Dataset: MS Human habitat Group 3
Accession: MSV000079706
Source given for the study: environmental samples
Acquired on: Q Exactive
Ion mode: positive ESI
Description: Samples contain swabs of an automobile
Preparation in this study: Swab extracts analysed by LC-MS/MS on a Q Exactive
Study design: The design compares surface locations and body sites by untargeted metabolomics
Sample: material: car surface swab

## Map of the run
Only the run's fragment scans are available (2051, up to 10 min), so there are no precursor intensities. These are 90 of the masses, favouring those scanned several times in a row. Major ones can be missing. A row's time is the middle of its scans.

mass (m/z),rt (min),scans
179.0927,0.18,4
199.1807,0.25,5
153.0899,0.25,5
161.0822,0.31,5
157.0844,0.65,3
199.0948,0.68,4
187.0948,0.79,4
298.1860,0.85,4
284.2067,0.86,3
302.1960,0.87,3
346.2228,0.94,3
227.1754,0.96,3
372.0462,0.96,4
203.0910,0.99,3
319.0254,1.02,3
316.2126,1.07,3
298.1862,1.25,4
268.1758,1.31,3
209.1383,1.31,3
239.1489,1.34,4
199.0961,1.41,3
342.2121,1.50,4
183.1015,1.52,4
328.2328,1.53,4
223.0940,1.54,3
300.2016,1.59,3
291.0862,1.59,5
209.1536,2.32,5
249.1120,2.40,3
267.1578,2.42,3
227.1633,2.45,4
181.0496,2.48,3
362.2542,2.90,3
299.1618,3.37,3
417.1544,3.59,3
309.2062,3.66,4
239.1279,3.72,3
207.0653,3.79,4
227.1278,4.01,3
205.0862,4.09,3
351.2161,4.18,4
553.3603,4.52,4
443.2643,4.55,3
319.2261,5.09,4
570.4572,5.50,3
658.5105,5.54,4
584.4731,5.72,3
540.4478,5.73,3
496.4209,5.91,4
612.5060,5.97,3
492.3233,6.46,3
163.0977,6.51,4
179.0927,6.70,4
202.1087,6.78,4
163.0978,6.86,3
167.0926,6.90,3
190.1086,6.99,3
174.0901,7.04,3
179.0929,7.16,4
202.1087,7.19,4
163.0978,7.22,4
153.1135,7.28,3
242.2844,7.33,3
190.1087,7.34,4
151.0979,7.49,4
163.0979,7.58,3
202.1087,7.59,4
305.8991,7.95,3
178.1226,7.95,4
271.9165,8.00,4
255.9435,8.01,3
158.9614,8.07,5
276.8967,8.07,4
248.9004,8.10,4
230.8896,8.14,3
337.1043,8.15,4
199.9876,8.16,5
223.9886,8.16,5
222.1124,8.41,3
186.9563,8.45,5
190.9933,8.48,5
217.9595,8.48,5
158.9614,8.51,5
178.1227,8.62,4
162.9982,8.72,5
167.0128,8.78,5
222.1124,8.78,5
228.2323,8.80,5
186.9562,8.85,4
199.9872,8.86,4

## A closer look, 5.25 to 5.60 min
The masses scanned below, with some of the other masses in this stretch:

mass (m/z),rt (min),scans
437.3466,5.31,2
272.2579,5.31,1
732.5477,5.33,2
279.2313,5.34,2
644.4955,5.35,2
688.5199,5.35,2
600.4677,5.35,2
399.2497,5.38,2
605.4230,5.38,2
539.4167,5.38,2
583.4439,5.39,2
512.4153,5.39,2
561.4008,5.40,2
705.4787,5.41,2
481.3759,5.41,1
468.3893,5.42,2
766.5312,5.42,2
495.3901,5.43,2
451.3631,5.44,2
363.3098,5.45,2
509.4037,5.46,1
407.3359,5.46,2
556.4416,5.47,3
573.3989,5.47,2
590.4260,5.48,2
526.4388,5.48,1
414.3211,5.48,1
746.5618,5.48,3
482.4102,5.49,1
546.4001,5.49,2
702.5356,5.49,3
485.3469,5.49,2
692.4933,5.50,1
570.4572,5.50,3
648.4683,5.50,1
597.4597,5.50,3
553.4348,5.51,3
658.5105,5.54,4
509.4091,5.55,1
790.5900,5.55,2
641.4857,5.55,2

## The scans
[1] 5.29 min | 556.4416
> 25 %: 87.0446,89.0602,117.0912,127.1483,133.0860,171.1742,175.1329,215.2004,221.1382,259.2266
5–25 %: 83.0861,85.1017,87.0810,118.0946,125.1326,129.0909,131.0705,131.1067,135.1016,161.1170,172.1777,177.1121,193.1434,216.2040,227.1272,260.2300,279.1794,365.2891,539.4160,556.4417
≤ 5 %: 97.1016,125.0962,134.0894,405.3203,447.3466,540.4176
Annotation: [M+NH4]+ of C28H58O9; a weak lead is Octaethylene glycol monododecyl ether, CCCCCCCCCCCCOCCOCCOCCOCCOCCOCCOCCOCCO or something close to it. (p = 0.50).
Peak formulas, by exact mass: 83.0861: C6H11+; 85.1017: C6H13+; 87.0446: C4H7O2+; 87.0810: C5H11O+; 89.0602: C4H9O2+; 97.1016: C7H13+; 117.0912: C6H13O2+; 125.0962: C8H13O+; 125.1326: C9H17+; 127.1483: C9H19+; 129.0909: C7H13O2+; 131.0705: C6H11O3+; 131.1067: C7H15O2+; 135.1016: C6H15O3+; 161.1170: C8H17O3+; 171.1742: C11H23O+; 175.1329: C9H19O3+; 193.1434: C9H21O4+; 215.2004: C13H27O2+; 221.1382: C10H21O5+; 227.1272: C12H19O4+; 259.2266: C15H31O3+; 279.1794: C13H27O6+; 365.2891: C19H41O6+; 539.4160: C28H59O9+ loss of NH3; 556.4417: precursor

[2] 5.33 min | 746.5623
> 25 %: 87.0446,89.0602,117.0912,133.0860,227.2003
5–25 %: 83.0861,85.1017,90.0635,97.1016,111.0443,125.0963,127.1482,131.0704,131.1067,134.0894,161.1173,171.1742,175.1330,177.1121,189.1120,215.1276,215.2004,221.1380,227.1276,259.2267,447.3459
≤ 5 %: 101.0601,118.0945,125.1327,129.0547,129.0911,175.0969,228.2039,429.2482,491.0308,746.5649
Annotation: C37H80NO13+; most likely C37H76O13 as [M+NH4]+. No structure assigned. (p = 0.73).
Chance of each structure for C37H76O13 [M+NH4]+: CCCCCCCCCCCCCOCCOCCOCCOCCOCCOCCOCCOCCOCCOCCOCCOCCO (37%); CC(C)CCCCCCCCCCOCCOCCOCCOCCOCCOCCOCCOCCOCCOCCOCCOCCO (4%); none of these (59%)
Peak formulas, by exact mass: 83.0861: C6H11+; 85.1017: C6H13+; 87.0446: C4H7O2+; 89.0602: C4H9O2+; 97.1016: C7H13+; 101.0601: C5H9O2+; 111.0443: C6H7O2+; 117.0912: C6H13O2+; 125.0963: C8H13O+; 127.1482: C9H19+; 129.0547: C6H9O3+; 131.0704: C6H11O3+; 131.1067: C7H15O2+; 161.1173: C8H17O3+; 171.1742: C11H23O+; 175.0969: C8H15O4+; 175.1330: C9H19O3+; 189.1120: C9H17O4+; 215.1276: C11H19O4+; 215.2004: C13H27O2+; 221.1380: C10H21O5+; 227.1276: C12H19O4+; 227.2003: C14H27O2+; 259.2267: C15H31O3+; 746.5649: precursor

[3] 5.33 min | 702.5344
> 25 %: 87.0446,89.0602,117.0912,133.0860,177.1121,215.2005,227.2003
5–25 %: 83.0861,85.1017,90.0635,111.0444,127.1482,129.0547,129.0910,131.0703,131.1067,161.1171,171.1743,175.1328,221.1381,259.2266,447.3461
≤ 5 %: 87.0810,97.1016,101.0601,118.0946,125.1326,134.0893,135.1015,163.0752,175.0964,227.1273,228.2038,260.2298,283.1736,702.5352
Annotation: C35H76NO12+; most likely C35H72O12 as [M+NH4]+. No structure assigned. (p = 0.99). Class: Organooxygen compounds.
Chance of each structure for C35H72O12 [M+NH4]+: CCCCCCCCCOCCOCCOCCOCCOCCOCCOCCOCCOCCOCCOCCOCCCC (in silico) (7%); CCCCCCCCCCCCCOCCOCCOCCOCCOCCOCCOCCOCCOCCOCCOCCO (4%); none of these (89%)
Peak formulas, by exact mass: 83.0861: C6H11+; 85.1017: C6H13+; 87.0446: C4H7O2+; 87.0810: C5H11O+; 89.0602: C4H9O2+; 101.0601: C5H9O2+; 111.0444: C6H7O2+; 117.0912: C6H13O2+; 125.1326: C9H17+; 127.1482: C9H19+; 129.0547: C6H9O3+; 129.0910: C7H13O2+; 131.0703: C6H11O3+; 131.1067: C7H15O2+; 135.1015: C6H15O3+; 161.1171: C8H17O3+; 163.0752: C10H11O2+; 171.1743: C11H23O+; 175.1328: C9H19O3+; 215.2005: C13H27O2+; 221.1381: C10H21O5+; 227.1273: C12H19O4+; 227.2003: C14H27O2+; 259.2266: C15H31O3+; 702.5352: precursor

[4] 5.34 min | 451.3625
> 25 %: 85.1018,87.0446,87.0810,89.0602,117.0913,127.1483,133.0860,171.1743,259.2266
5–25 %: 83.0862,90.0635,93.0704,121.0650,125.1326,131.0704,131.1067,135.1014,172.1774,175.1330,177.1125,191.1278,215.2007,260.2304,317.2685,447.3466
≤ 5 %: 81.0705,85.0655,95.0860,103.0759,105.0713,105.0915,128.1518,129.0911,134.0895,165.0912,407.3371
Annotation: C24H51O7+; most likely C24H50O7 as [M+H]+. No structure assigned. (p = 0.77).
Peak formulas, by exact mass: 83.0862: C6H11+; 85.1018: C6H13+; 87.0446: C4H7O2+; 87.0810: C5H11O+; 93.0704: C7H9+; 95.0860: C7H11+; 103.0759: C5H11O2+; 117.0913: C6H13O2+; 121.0650: C8H9O+; 125.1326: C9H17+; 127.1483: C9H19+; 129.0911: C7H13O2+; 131.0704: C6H11O3+; 131.1067: C7H15O2+; 135.1014: C6H15O3+; 165.0912: C10H13O2+; 171.1743: C11H23O+; 175.1330: C9H19O3+; 191.1278: C9H19O4+; 215.2007: C13H27O2+; 259.2266: C15H31O3+; 317.2685: C18H37O4+

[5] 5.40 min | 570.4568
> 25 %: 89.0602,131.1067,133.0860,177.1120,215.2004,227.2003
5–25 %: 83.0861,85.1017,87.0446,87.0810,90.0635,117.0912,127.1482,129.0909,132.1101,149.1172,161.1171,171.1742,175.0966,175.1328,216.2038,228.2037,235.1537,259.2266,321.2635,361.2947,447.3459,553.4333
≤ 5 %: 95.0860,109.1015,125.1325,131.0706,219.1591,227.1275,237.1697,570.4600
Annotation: C29H64NO9+; most likely C29H60O9 as [M+NH4]+. No structure assigned. (p = 0.99). Class: Organooxygen compounds.
Peak formulas, by exact mass: 83.0861: C6H11+; 85.1017: C6H13+; 87.0446: C4H7O2+; 87.0810: C5H11O+; 89.0602: C4H9O2+; 95.0860: C7H11+; 117.0912: C6H13O2+; 125.1325: C9H17+; 127.1482: C9H19+; 129.0909: C7H13O2+; 131.0706: C6H11O3+; 131.1067: C7H15O2+; 149.1172: C7H17O3+; 161.1171: C8H17O3+; 171.1742: C11H23O+; 175.0966: C8H15O4+; 175.1328: C9H19O3+; 215.2004: C13H27O2+; 219.1591: C11H23O4+; 227.1275: C12H19O4+; 227.2003: C14H27O2+; 235.1537: C11H23O5+; 237.1697: C11H25O5+; 259.2266: C15H31O3+; 321.2635: C17H37O5+; 553.4333: C29H61O9+ loss of NH3; 570.4600: precursor

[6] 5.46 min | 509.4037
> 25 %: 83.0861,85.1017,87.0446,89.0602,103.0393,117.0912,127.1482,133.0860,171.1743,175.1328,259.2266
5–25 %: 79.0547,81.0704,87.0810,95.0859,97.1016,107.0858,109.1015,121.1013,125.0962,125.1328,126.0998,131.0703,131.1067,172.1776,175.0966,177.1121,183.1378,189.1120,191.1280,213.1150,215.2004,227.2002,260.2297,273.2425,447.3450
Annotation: C27H57O8+; most likely C27H56O8 as [M+H]+. No structure assigned. (p = 0.98). Class: Organooxygen compounds.
Peak formulas, by exact mass: 79.0547: C6H7+; 81.0704: C6H9+; 83.0861: C6H11+; 85.1017: C6H13+; 87.0446: C4H7O2+; 87.0810: C5H11O+; 95.0859: C7H11+; 97.1016: C7H13+; 103.0393: C4H7O3+; 107.0858: C8H11+; 109.1015: C8H13+; 117.0912: C6H13O2+; 121.1013: C9H13+; 125.0962: C8H13O+; 125.1328: C9H17+; 127.1482: C9H19+; 131.0703: C6H11O3+; 131.1067: C7H15O2+; 171.1743: C11H23O+; 175.0966: C8H15O4+; 175.1328: C9H19O3+; 183.1378: C11H19O2+; 189.1120: C9H17O4+; 191.1280: C9H19O4+; 215.2004: C13H27O2+; 227.2002: C14H27O2+; 259.2266: C15H31O3+; 273.2425: C16H33O3+

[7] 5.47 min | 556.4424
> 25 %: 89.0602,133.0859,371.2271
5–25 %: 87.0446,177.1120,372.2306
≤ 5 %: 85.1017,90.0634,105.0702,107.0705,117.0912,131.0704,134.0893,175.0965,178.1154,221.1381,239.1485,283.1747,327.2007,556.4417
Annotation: [M+NH4]+ of C28H58O9; probably Octaethylene glycol monododecyl ether, CCCCCCCCCCCCOCCOCCOCCOCCOCCOCCOCCOCCO or a near isomer. (p = 0.74). Class: Organooxygen compounds.
Peak formulas, by exact mass: 87.0446: C4H7O2+; 89.0602: C4H9O2+; 371.2271: C16H35O9+; 556.4417: precursor

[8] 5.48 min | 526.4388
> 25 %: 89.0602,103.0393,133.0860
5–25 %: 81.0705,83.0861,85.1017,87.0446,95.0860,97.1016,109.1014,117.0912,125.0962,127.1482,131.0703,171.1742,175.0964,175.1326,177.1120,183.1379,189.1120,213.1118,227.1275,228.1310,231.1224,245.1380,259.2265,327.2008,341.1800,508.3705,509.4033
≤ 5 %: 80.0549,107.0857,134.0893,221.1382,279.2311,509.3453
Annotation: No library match. No formula scored well. By mass alone: 127.1482 C9H19+, 109.1014 C8H13+, 103.0393 C4H7O3+, 97.1016 C7H13+, 95.0860 C7H11+, 89.0602 C4H9O2+, 87.0446 C4H7O2+, 85.1017 C6H13+, 83.0861 C6H11+, 81.0705 C6H9+.

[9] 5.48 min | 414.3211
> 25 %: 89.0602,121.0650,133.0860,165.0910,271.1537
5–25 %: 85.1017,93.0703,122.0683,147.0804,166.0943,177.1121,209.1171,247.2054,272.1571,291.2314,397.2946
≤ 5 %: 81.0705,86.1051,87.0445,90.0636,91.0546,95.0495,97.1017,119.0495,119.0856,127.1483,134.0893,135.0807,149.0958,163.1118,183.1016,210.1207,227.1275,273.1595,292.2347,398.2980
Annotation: C23H44NO5+; most likely C23H40O5 as [M+NH4]+. No structure assigned. (p = 0.99).
Peak formulas, by exact mass: 85.1017: C6H13+; 93.0703: C7H9+; 121.0650: C8H9O+; 147.0804: C10H11O+; 165.0910: C10H13O2+; 183.1016: C10H15O3+; 209.1171: C12H17O3+; 271.1537: C14H23O5+; 397.2946: C23H41O5+ loss of NH3

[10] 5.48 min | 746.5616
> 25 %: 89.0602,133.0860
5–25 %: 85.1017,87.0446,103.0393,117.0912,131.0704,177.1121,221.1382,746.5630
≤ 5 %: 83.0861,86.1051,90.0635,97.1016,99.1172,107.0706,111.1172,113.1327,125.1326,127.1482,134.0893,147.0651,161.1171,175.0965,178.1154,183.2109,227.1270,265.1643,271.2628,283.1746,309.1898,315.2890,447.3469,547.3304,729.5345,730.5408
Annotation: [M+NH4]+ of C37H76O13; a weak lead is CCCCCCCCCCCCCOCCOCCOCCOCCOCCOCCOCCOCCOCCOCCOCCOCCO or something close to it. (p = 0.51).
Chance of each structure for C37H76O13 [M+NH4]+: CCCCCCCCCCCCCOCCOCCOCCOCCOCCOCCOCCOCCOCCOCCOCCOCCO (37%); CC(C)CCCCCCCCCCOCCOCCOCCOCCOCCOCCOCCOCCOCCOCCOCCOCCO (4%); none of these (59%)
Peak formulas, by exact mass: 85.1017: C6H13+; 87.0446: C4H7O2+; 89.0602: C4H9O2+; 97.1016: C7H13+; 103.0393: C4H7O3+; 111.1172: C8H15+; 117.0912: C6H13O2+; 131.0704: C6H11O3+; 221.1382: C10H21O5+; 746.5630: precursor

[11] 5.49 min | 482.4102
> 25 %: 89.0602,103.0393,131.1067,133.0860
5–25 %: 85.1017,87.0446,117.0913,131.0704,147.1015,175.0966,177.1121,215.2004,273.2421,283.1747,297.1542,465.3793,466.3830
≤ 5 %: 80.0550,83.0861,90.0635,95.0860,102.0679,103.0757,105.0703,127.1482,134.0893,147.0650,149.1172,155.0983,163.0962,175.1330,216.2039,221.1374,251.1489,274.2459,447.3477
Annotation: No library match. No formula scored well. By mass alone: 117.0913 C6H13O2+, 103.0393 C4H7O3+, 89.0602 C4H9O2+, 87.0446 C4H7O2+, 85.1017 C6H13+.

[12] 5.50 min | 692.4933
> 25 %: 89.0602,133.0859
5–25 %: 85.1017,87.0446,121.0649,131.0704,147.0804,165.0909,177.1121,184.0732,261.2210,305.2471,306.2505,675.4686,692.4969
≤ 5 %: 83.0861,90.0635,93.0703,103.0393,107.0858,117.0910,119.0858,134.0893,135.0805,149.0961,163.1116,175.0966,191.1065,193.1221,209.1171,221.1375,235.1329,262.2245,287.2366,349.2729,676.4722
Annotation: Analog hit: Nonoxynol-9 | CCCCCCCCCc1ccc(OCCOCCOCCOCCOCCOCCOCCOCCOCCO)cc1 | [M+NH4]+ | delta +58.0419 | +C3H6O. Likely C36H66O11, observed as [M+NH4]+. The formula is firmer than the structure.
Peak formulas, by exact mass: 85.1017: C6H13+; 87.0446: C4H7O2+; 89.0602: C4H9O2+; 93.0703: C7H9+; 119.0858: C9H11+; 121.0649: C8H9O+; 131.0704: C6H11O3+; 135.0805: C9H11O+; 147.0804: C10H11O+; 149.0961: C10H13O+; 163.1116: C11H15O+; 165.0909: C10H13O2+; 175.0966: C8H15O4+; 191.1065: C12H15O2+; 193.1221: C12H17O2+; 209.1171: C12H17O3+; 305.2471: C20H33O2+; 349.2729: C22H37O3+; 675.4686: C36H67O11+ loss of NH3; 692.4969: precursor

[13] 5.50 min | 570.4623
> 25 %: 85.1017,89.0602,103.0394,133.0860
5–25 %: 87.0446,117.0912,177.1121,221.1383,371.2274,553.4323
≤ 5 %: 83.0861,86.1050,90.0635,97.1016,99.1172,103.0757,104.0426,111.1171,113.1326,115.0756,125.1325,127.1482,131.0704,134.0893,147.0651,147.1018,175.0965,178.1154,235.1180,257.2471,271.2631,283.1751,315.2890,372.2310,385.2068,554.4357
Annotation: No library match. No formula scored well. By mass alone: 103.0394 C4H7O3+, 89.0602 C4H9O2+, 87.0446 C4H7O2+, 85.1017 C6H13+.

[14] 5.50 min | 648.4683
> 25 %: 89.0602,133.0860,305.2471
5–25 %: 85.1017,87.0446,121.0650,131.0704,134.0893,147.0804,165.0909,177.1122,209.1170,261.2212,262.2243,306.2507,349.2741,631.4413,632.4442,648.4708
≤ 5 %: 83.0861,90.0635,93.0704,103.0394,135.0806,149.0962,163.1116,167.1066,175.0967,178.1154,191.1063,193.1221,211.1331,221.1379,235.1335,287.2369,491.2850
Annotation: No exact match. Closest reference: Nonoxynol-9, CCCCCCCCCc1ccc(OCCOCCOCCOCCOCCOCCOCCOCCOCCO)cc1 ([M+NH4]+ 634.4525), shifted by +14.0157 (+CH2). Ion C34H66NO10+, neutral C34H62O10. Most simply one more CH2 (methylated form or homolog), position undetermined. The formula is firmer than the structure.
Peak formulas, by exact mass: 85.1017: C6H13+; 87.0446: C4H7O2+; 93.0704: C7H9+; 121.0650: C8H9O+; 131.0704: C6H11O3+; 135.0806: C9H11O+; 147.0804: C10H11O+; 149.0962: C10H13O+; 163.1116: C11H15O+; 165.0909: C10H13O2+; 175.0967: C8H15O4+; 191.1063: C12H15O2+; 193.1221: C12H17O2+; 209.1170: C12H17O3+; 211.1331: C12H19O3+; 261.2212: C18H29O+; 287.2369: C20H31O+; 305.2471: C20H33O2+; 349.2741: C22H37O3+; 491.2850: C24H43O10+; 631.4413: C34H63O10+ loss of NH3; 648.4708: precursor

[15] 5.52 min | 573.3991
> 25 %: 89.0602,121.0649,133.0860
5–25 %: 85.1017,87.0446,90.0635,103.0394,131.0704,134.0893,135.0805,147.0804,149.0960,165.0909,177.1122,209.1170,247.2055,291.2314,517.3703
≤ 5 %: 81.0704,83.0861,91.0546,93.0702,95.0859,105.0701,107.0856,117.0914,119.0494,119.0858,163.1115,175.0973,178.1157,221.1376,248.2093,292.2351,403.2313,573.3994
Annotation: [M+H]+ of C31H56O9; a weak lead is CCCCCCCCCc1ccc(OCCOCCOCCOCCOCCOCCOCCOCCO)cc1 or something close to it. (p = 0.52). Class: Phenol ethers.
Chance of each structure for C31H56O9 [M+H]+: CCCCCCCCCc1ccc(OCCOCCOCCOCCOCCOCCOCCOCCO)cc1 (25%); CCCCCCC(C)(C)c1ccc(OCCOCCOCCOCCOCCOCCOCCOCCO)cc1 (6%); CCC(C)CCC(CC)c1ccc(OCCOCCOCCOCCOCCOCCOCCOCCO)cc1 (3%); none of these (66%)
Peak formulas, by exact mass: 85.1017: C6H13+; 87.0446: C4H7O2+; 93.0702: C7H9+; 103.0394: C4H7O3+; 121.0649: C8H9O+; 131.0704: C6H11O3+; 135.0805: C9H11O+; 147.0804: C10H11O+; 149.0960: C10H13O+; 163.1115: C11H15O+; 165.0909: C10H13O2+; 209.1170: C12H17O3+; 247.2055: C17H27O+; 291.2314: C19H31O2+; 573.3994: precursor

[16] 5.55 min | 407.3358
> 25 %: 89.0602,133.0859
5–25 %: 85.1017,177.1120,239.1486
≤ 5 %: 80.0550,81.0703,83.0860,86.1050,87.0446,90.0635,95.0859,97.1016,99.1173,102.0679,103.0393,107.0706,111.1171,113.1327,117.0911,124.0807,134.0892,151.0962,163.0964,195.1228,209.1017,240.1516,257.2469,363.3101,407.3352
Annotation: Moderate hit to Laureth-5, C(CCCCCCC)CCCCOCCOCCOCCOCCOCCO; C22H46O6 as [M+H]+. The formula is firmer than the structure. Chain isomers are possible. Compound class: Organic oxygen compounds > Organooxygen compounds.
Peak formulas, by exact mass: 85.1017: C6H13+; 97.1016: C7H13+; 99.1173: C7H15+; 111.1171: C8H15+; 113.1327: C8H17+; 117.0911: C6H13O2+; 151.0962: C6H15O4+; 195.1228: C8H19O5+; 239.1486: C10H23O6+; 407.3352: precursor

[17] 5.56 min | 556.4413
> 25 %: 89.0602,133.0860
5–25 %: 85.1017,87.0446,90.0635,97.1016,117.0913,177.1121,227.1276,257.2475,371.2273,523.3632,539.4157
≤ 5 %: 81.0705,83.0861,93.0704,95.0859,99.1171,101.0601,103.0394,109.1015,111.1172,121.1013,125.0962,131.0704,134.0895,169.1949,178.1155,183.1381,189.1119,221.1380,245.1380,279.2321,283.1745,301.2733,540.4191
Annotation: [M+NH4]+ of C28H58O9; a weak lead is Octaethylene glycol monododecyl ether, CCCCCCCCCCCCOCCOCCOCCOCCOCCOCCOCCOCCO or something close to it. (p = 0.57). Class: Organooxygen compounds.
Peak formulas, by exact mass: 85.1017: C6H13+; 87.0446: C4H7O2+; 89.0602: C4H9O2+; 97.1016: C7H13+; 117.0913: C6H13O2+; 227.1276: C12H19O4+; 257.2475: C16H33O2+; 371.2273: C16H35O9+; 539.4157: C28H59O9+ loss of NH3

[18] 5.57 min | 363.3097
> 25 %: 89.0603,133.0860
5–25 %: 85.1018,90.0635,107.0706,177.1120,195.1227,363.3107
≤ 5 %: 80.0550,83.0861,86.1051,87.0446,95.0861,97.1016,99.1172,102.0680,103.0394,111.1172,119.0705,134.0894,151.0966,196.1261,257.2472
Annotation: [M+H]+ of C20H42O5; a weak lead is 3,6,9,12-Tetraoxatetracosan-1-ol, CCCCCCCCCCCCOCCOCCOCCOCCO or something close to it. (p = 0.57). Class: Organooxygen compounds.
Chance of each structure for C20H42O5 [M+H]+: 3,6,9,12-Tetraoxatetracosan-1-ol, CCCCCCCCCCCCOCCOCCOCCOCCO (30%); 2-[2-[2-[2-(3-methylundecoxy)ethoxy]ethoxy]ethoxy]ethanol, CCCCCCCCC(C)CCOCCOCCOCCOCCO (3%); none of these (67%)
Peak formulas, by exact mass: 85.1018: C6H13+; 107.0706: C4H11O3+; 151.0966: C6H15O4+; 195.1227: C8H19O5+; 363.3107: precursor

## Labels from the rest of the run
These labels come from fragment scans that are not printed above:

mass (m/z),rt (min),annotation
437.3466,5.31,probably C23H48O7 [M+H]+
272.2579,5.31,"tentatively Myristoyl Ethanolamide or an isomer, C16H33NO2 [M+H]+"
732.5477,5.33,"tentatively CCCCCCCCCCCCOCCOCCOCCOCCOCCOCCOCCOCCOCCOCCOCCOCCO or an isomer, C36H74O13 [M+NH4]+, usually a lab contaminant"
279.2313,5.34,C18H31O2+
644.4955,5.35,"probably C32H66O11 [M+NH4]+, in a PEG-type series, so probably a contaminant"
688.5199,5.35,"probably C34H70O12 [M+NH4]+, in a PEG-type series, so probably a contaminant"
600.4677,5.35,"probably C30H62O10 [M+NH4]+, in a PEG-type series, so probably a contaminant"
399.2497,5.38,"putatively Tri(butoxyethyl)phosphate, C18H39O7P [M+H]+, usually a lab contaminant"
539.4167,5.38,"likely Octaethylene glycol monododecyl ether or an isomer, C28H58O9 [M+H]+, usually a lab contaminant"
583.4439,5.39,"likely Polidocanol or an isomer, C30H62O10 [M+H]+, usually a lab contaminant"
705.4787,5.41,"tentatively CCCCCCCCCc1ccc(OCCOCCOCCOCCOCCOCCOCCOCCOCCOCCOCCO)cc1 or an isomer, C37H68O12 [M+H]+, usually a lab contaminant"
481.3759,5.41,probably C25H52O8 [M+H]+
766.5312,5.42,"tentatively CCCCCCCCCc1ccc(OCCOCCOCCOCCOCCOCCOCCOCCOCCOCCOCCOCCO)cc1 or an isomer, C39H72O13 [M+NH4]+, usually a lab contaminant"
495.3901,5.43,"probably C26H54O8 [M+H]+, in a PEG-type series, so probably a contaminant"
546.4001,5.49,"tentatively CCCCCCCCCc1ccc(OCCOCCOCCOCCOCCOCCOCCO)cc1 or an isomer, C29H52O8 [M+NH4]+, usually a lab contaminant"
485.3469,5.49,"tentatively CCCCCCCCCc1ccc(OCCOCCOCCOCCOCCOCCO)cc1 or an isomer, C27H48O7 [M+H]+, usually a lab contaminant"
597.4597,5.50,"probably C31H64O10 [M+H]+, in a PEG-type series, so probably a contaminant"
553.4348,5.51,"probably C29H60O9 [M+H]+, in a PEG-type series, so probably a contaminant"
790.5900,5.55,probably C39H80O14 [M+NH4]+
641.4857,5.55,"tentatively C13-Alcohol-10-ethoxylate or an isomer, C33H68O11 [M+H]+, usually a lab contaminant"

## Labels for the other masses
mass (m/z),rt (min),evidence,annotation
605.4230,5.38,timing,"probably [M+Na]+ of the molecule that gives 600.4677 (C30H62O10), in a PEG-type series, so probably a contaminant"
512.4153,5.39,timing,"probably [M+NH4]+ of the molecule that gives 495.3901 (C26H54O8), in a PEG-type series, so probably a contaminant"
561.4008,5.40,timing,"probably [M+Na]+ of the molecule that gives 539.4167 (likely Octaethylene glycol monododecyl ether or an isomer), usually a lab contaminant"
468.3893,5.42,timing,"probably [M+NH4]+ of the molecule that gives 451.3631 (C24H50O7), in a PEG-type series, so probably a contaminant"
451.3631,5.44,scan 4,"probably C24H50O7 [M+H]+, in a PEG-type series, so probably a contaminant"
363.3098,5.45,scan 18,"tentatively 3,6,9,12-Tetraoxatetracosan-1-ol or an isomer, C20H42O5 [M+H]+, usually a lab contaminant"
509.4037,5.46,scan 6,"probably C27H56O8 [M+H]+, in a PEG-type series, so probably a contaminant"
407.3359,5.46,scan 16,"tentatively Laureth-5 or an isomer, C22H46O6 [M+H]+, usually a lab contaminant"
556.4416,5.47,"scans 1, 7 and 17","likely Octaethylene glycol monododecyl ether or an isomer, C28H58O9 [M+NH4]+, usually a lab contaminant"
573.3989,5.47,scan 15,"tentatively CCCCCCCCCc1ccc(OCCOCCOCCOCCOCCOCCOCCOCCO)cc1 or an isomer, C31H56O9 [M+H]+, usually a lab contaminant"
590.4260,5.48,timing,"probably [M+NH4]+ of the molecule that gives 573.3989 (tentatively CCCCCCCCCc1ccc(OCCOCCOCCOCCOCCOCCOCCOCCO)cc1 or an isomer), usually a lab contaminant"
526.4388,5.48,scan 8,unknown
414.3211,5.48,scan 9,"probably C23H40O5 [M+NH4]+, in a PEG-type series, so probably a contaminant"
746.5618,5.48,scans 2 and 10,"tentatively CCCCCCCCCCCCCOCCOCCOCCOCCOCCOCCOCCOCCOCCOCCOCCOCCO or an isomer, C37H76O13 [M+NH4]+, usually a lab contaminant"
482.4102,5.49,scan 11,unknown
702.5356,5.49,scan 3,probably C35H72O12 [M+NH4]+
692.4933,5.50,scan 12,probably C36H66O11 [M+NH4]+
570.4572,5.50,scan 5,"probably C29H60O9 [M+NH4]+, in a PEG-type series, so probably a contaminant"
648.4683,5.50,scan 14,probably C34H62O10 [M+NH4]+
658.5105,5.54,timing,"probably [M+NH4]+ of the molecule that gives 641.4857 (tentatively C13-Alcohol-10-ethoxylate or an isomer), usually a lab contaminant"
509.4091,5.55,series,"probably an ethoxylated polymer, one of a series with steps of C2H4O"

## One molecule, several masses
- At 5.35 min, 2 masses probably come from one molecule, C30H62O10, in a PEG-type series, so probably a contaminant: 600.4677 [M+NH4]+ and 605.4230 [M+Na]+.
- At 5.38 min, 2 masses probably come from one molecule, likely Octaethylene glycol monododecyl ether or an isomer (C28H58O9), usually a lab contaminant: 539.4167 [M+H]+ and 561.4008 [M+Na]+.
- At 5.43 min, 2 masses probably come from one molecule, C26H54O8, in a PEG-type series, so probably a contaminant: 495.3901 [M+H]+ and 512.4153 [M+NH4]+.
- At 5.44 min, 2 masses probably come from one molecule, C24H50O7, in a PEG-type series, so probably a contaminant: 451.3631 [M+H]+ and 468.3893 [M+NH4]+.
- At 5.47 min, 2 masses probably come from one molecule, tentatively CCCCCCCCCc1ccc(OCCOCCOCCOCCOCCOCCOCCOCCO)cc1 or an isomer (C31H56O9), usually a lab contaminant: 573.3989 [M+H]+ and 590.4260 [M+NH4]+.
- At 5.55 min, 2 masses probably come from one molecule, tentatively C13-Alcohol-10-ethoxylate or an isomer (C33H68O11), usually a lab contaminant: 641.4857 [M+H]+ and 658.5105 [M+NH4]+.